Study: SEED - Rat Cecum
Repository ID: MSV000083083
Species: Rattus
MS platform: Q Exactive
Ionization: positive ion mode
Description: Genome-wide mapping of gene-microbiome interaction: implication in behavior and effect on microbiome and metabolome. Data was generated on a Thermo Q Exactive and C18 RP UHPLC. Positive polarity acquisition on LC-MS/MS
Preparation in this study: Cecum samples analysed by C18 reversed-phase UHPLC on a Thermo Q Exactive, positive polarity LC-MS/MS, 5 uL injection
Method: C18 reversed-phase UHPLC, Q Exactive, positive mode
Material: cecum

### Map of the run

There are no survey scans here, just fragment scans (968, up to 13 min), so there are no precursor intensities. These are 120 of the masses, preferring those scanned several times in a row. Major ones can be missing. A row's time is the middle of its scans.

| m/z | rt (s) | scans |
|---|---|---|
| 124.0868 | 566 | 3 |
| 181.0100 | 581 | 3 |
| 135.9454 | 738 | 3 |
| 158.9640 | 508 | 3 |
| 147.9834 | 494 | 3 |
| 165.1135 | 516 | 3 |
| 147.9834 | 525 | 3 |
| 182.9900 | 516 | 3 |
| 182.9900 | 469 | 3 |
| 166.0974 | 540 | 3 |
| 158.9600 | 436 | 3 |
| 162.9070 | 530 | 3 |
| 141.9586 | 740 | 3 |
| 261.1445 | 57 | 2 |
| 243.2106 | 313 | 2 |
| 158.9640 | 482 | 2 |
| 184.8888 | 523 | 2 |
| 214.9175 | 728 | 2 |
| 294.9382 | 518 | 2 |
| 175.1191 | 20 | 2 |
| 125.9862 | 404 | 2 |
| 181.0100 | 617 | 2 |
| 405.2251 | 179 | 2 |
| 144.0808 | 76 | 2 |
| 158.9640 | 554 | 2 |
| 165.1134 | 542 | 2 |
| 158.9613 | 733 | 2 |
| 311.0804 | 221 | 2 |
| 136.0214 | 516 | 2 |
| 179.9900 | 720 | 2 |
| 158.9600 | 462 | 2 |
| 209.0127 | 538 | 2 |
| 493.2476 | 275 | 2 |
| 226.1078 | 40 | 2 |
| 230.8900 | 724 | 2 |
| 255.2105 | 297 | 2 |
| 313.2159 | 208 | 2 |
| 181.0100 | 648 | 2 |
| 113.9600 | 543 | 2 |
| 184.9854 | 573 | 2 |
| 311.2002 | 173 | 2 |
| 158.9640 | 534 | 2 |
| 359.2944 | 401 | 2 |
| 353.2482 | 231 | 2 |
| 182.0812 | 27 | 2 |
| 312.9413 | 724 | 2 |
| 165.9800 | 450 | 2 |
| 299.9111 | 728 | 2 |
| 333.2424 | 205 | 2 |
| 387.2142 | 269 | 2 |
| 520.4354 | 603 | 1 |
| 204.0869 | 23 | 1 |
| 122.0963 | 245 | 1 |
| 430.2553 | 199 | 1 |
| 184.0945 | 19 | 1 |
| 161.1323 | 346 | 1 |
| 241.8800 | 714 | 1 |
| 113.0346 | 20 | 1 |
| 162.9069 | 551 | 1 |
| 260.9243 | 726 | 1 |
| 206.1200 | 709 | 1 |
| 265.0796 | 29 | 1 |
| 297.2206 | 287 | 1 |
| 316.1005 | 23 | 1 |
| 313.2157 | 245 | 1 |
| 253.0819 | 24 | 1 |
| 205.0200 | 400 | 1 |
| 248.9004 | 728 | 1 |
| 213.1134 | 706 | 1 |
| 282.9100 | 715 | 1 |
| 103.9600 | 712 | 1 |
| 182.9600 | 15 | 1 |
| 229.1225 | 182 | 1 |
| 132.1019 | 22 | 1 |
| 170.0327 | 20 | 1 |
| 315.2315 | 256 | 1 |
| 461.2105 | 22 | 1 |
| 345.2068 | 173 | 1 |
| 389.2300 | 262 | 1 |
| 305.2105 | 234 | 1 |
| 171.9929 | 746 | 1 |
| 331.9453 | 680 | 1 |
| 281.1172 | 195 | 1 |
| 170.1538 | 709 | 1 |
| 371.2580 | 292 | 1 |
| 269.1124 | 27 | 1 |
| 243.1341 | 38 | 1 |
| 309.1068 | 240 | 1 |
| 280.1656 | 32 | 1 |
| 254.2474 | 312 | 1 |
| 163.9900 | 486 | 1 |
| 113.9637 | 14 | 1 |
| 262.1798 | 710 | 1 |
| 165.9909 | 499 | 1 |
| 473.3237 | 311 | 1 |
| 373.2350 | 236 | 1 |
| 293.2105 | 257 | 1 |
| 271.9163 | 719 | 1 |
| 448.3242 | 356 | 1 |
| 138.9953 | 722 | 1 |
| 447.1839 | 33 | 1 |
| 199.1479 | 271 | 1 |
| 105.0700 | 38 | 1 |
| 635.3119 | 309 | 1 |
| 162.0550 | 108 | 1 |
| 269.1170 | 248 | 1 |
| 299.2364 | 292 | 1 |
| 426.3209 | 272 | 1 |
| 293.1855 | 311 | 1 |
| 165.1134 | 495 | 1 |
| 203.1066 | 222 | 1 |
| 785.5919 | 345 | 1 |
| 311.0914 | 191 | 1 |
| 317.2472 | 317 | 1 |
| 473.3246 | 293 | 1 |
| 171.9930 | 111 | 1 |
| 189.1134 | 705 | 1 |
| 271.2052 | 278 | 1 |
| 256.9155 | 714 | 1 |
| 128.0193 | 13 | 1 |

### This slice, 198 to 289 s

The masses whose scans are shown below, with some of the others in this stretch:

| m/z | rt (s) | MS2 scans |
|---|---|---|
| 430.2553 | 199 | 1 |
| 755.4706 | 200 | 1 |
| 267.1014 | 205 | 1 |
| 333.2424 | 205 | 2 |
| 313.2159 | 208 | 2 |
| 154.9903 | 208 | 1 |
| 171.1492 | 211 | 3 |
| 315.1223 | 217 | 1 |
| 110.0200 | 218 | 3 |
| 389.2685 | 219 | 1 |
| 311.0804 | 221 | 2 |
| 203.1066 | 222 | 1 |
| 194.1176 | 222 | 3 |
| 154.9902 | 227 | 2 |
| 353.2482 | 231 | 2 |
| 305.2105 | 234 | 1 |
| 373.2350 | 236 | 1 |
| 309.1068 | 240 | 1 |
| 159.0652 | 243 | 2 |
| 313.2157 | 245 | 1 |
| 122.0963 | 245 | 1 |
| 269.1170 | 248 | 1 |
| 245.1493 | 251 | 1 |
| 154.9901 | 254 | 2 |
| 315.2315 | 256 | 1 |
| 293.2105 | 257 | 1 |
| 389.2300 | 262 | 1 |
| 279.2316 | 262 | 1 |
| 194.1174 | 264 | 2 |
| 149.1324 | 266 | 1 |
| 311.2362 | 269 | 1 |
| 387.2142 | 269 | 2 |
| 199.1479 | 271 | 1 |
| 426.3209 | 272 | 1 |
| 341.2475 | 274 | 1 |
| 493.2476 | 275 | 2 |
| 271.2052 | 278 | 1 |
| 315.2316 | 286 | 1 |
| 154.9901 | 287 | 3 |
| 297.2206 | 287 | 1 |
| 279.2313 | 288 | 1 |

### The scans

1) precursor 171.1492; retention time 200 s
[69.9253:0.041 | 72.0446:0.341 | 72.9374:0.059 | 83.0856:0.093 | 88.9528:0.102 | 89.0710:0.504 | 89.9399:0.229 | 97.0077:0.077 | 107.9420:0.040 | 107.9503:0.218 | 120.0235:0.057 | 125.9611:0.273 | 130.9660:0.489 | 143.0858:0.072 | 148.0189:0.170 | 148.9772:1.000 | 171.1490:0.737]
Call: Tentative composition C9H19N2O+. Much of the strong signal is not assigned to this ion.

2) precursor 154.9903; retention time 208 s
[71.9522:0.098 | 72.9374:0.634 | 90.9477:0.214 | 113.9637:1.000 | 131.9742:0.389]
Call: Likely inorganic or metal-containing ion. Confidence 0.80.

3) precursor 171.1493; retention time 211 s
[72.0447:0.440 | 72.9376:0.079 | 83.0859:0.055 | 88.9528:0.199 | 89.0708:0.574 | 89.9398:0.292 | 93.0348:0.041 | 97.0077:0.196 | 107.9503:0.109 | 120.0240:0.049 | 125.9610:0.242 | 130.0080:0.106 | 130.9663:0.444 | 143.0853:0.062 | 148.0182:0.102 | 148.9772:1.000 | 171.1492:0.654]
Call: Tentative composition C9H19N2O+. Much of the strong signal is not assigned to this ion.

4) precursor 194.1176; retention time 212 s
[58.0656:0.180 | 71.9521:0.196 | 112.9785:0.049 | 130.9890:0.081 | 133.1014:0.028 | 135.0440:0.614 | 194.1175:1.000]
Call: Likely formula C11H16NO2 ([M]+, ion C11H16NO2+). Confidence 0.81.
Possible structures for C11H16NO2 [M]+ (probability): (4-carboxyphenyl)methyl-trimethylazanium, C[N+](C)(C)Cc1ccc(C(=O)O)cc1 0.48; (3-carboxyphenyl)methyl-trimethylazanium, C[N+](C)(C)Cc1cccc(C(=O)O)c1 0.03; not listed 0.49
Peak assignments: 58.0656 C3H8N+ (C8H8O2 lost); 133.1014 C10H13+ (CH3NO2 lost); 135.0440 C8H7O2+ (C3H9N lost); 194.1175 C11H16NO2+ precursor

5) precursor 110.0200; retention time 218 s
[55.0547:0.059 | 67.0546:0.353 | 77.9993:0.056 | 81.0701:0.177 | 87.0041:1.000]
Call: Likely inorganic or metal-containing ion. A better scan would help confirm this. Confidence 0.90.

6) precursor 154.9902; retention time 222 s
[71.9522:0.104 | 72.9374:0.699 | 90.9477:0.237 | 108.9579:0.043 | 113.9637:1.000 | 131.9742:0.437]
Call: Likely inorganic or metal-containing ion. Confidence 0.80.

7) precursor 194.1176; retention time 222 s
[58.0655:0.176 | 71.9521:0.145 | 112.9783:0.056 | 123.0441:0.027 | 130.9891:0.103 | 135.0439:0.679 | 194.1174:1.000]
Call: Likely formula C11H16NO2 ([M]+, ion C11H16NO2+). Confidence 0.81.
Possible structures for C11H16NO2 [M]+ (probability): (4-carboxyphenyl)methyl-trimethylazanium, C[N+](C)(C)Cc1ccc(C(=O)O)cc1 0.48; (3-carboxyphenyl)methyl-trimethylazanium, C[N+](C)(C)Cc1cccc(C(=O)O)c1 0.03; not listed 0.49
Peak assignments: 58.0655 C3H8N+ (C8H8O2 lost); 123.0441 C7H7O2+ (C4H9N lost); 135.0439 C8H7O2+ (C3H9N lost); 194.1174 C11H16NO2+ precursor

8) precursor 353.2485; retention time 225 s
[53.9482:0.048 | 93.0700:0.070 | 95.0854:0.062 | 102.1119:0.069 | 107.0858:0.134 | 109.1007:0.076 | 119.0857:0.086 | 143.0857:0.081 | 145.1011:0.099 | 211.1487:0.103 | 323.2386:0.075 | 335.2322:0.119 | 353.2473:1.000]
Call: Tentative composition C24H33O2+. A better scan would help confirm this. Confidence 0.86.
Possible structures (probability): 3,12-Diketocholanic acid, CC(CCC(=O)O)C1CCC2C3CCC4CC(=O)CCC4(C)C3CC(=O)C12C as [M+H-2H2O]+ 0.17; 3-Oxo-5beta-chola-8(14),11-dien-24-oic Acid, CC(CCC(=O)O)C1CCC2=C3CCC4CC(=O)CCC4(C)C3C=CC21C as [M+H-H2O]+ 0.06; not listed 0.77
Peak assignments: 93.0700 C7H9+; 95.0854 C7H11+; 107.0858 C8H11+; 109.1007 C8H13+; 119.0857 C9H11+; 143.0857 C11H11+; 145.1011 C11H13+; 211.1487 C16H19+ (C8H14O2 lost); 353.2473 C24H33O2+ precursor

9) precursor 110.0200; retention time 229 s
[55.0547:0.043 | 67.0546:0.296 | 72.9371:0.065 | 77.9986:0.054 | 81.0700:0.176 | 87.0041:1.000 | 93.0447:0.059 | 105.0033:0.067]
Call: Likely inorganic or metal-containing ion. A better scan would help confirm this. Confidence 0.90.

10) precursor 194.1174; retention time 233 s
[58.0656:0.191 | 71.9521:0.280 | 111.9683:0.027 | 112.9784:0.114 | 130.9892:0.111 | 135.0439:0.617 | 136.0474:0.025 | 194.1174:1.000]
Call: Likely formula C11H16NO2 ([M]+, ion C11H16NO2+). Confidence 0.81.
Possible structures for C11H16NO2 [M]+ (probability): (4-carboxyphenyl)methyl-trimethylazanium, C[N+](C)(C)Cc1ccc(C(=O)O)cc1 0.48; (3-carboxyphenyl)methyl-trimethylazanium, C[N+](C)(C)Cc1cccc(C(=O)O)c1 0.03; not listed 0.49
Peak assignments: 58.0656 C3H8N+ (C8H8O2 lost); 135.0439 C8H7O2+ (C3H9N lost); 194.1174 C11H16NO2+ precursor

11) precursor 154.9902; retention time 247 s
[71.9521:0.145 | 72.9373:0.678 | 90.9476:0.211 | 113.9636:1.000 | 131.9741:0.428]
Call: Likely inorganic or metal-containing ion. Confidence 0.80.

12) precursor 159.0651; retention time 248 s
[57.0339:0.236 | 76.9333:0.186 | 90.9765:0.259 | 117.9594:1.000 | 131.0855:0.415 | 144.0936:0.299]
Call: Tentative composition C7H11O4+. A better scan would help confirm this.

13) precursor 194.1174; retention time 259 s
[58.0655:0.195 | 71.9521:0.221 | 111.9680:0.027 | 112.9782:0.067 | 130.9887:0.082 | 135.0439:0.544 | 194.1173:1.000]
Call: Likely formula C11H16NO2 ([M]+, ion C11H16NO2+). Confidence 0.81.
Possible structures for C11H16NO2 [M]+ (probability): (4-carboxyphenyl)methyl-trimethylazanium, C[N+](C)(C)Cc1ccc(C(=O)O)cc1 0.48; (3-carboxyphenyl)methyl-trimethylazanium, C[N+](C)(C)Cc1cccc(C(=O)O)c1 0.03; not listed 0.49
Peak assignments: 58.0655 C3H8N+ (C8H8O2 lost); 135.0439 C8H7O2+ (C3H9N lost); 194.1173 C11H16NO2+ precursor

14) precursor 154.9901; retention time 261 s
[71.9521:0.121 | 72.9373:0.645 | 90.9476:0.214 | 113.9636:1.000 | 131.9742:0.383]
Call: Likely inorganic or metal-containing ion. Confidence 0.80.

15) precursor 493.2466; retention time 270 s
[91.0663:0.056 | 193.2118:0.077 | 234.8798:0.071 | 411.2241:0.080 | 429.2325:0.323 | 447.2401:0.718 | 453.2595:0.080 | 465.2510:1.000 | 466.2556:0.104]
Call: Mass differences fit CO to 465.2510, CH2O2 to 447.2401. No confident formula. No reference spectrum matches.

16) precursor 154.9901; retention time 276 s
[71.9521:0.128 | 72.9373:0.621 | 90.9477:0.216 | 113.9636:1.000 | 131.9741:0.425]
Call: Likely inorganic or metal-containing ion. Confidence 0.80.

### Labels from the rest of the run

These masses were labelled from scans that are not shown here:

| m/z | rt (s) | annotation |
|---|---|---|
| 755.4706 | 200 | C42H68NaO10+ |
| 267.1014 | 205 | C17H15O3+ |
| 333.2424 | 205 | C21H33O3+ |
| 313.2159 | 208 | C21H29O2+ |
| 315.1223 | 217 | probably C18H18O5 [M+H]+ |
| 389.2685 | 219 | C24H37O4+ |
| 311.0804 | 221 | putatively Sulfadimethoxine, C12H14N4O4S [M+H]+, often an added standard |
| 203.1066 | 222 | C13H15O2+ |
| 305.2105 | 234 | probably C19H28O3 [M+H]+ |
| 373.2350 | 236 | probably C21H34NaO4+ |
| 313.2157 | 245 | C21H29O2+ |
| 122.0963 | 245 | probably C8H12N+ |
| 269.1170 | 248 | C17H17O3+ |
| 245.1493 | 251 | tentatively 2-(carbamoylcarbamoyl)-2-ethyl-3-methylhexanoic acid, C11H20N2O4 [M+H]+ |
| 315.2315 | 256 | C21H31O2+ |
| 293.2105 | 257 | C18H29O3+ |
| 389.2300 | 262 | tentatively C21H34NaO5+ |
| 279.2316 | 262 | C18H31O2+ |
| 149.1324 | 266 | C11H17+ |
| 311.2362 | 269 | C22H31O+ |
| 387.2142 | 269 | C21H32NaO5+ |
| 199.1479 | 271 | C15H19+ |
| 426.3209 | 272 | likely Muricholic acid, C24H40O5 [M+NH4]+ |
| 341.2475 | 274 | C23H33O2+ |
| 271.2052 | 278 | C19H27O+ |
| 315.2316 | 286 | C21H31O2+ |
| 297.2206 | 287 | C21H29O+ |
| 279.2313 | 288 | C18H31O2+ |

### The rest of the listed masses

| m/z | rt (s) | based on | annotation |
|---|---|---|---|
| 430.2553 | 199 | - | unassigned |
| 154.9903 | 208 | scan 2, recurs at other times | probably an inorganic or metal-containing ion (perhaps background, or a peak's tail) |
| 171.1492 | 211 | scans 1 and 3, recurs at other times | tentatively C9H19N2O+ (the spectrum may be mixed) (perhaps background, or a peak's tail) |
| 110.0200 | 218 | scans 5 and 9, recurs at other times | probably an inorganic or metal-containing ion (perhaps background, or a peak's tail) |
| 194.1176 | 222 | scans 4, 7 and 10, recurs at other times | probably C11H16NO2 [M]+ (perhaps background, or a peak's tail) |
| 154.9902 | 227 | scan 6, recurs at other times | probably an inorganic or metal-containing ion (perhaps background, or a peak's tail) |
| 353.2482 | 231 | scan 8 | tentatively C24H33O2+ |
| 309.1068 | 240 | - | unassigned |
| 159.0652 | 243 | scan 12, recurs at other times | tentatively C7H11O4+ (perhaps background, or a peak's tail) |
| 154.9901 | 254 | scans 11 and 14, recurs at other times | probably an inorganic or metal-containing ion (perhaps background, or a peak's tail) |
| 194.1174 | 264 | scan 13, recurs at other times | probably C11H16NO2 [M]+ (perhaps background, or a peak's tail) |
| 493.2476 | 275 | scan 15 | unassigned |
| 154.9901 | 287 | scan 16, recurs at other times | probably an inorganic or metal-containing ion (perhaps background, or a peak's tail) |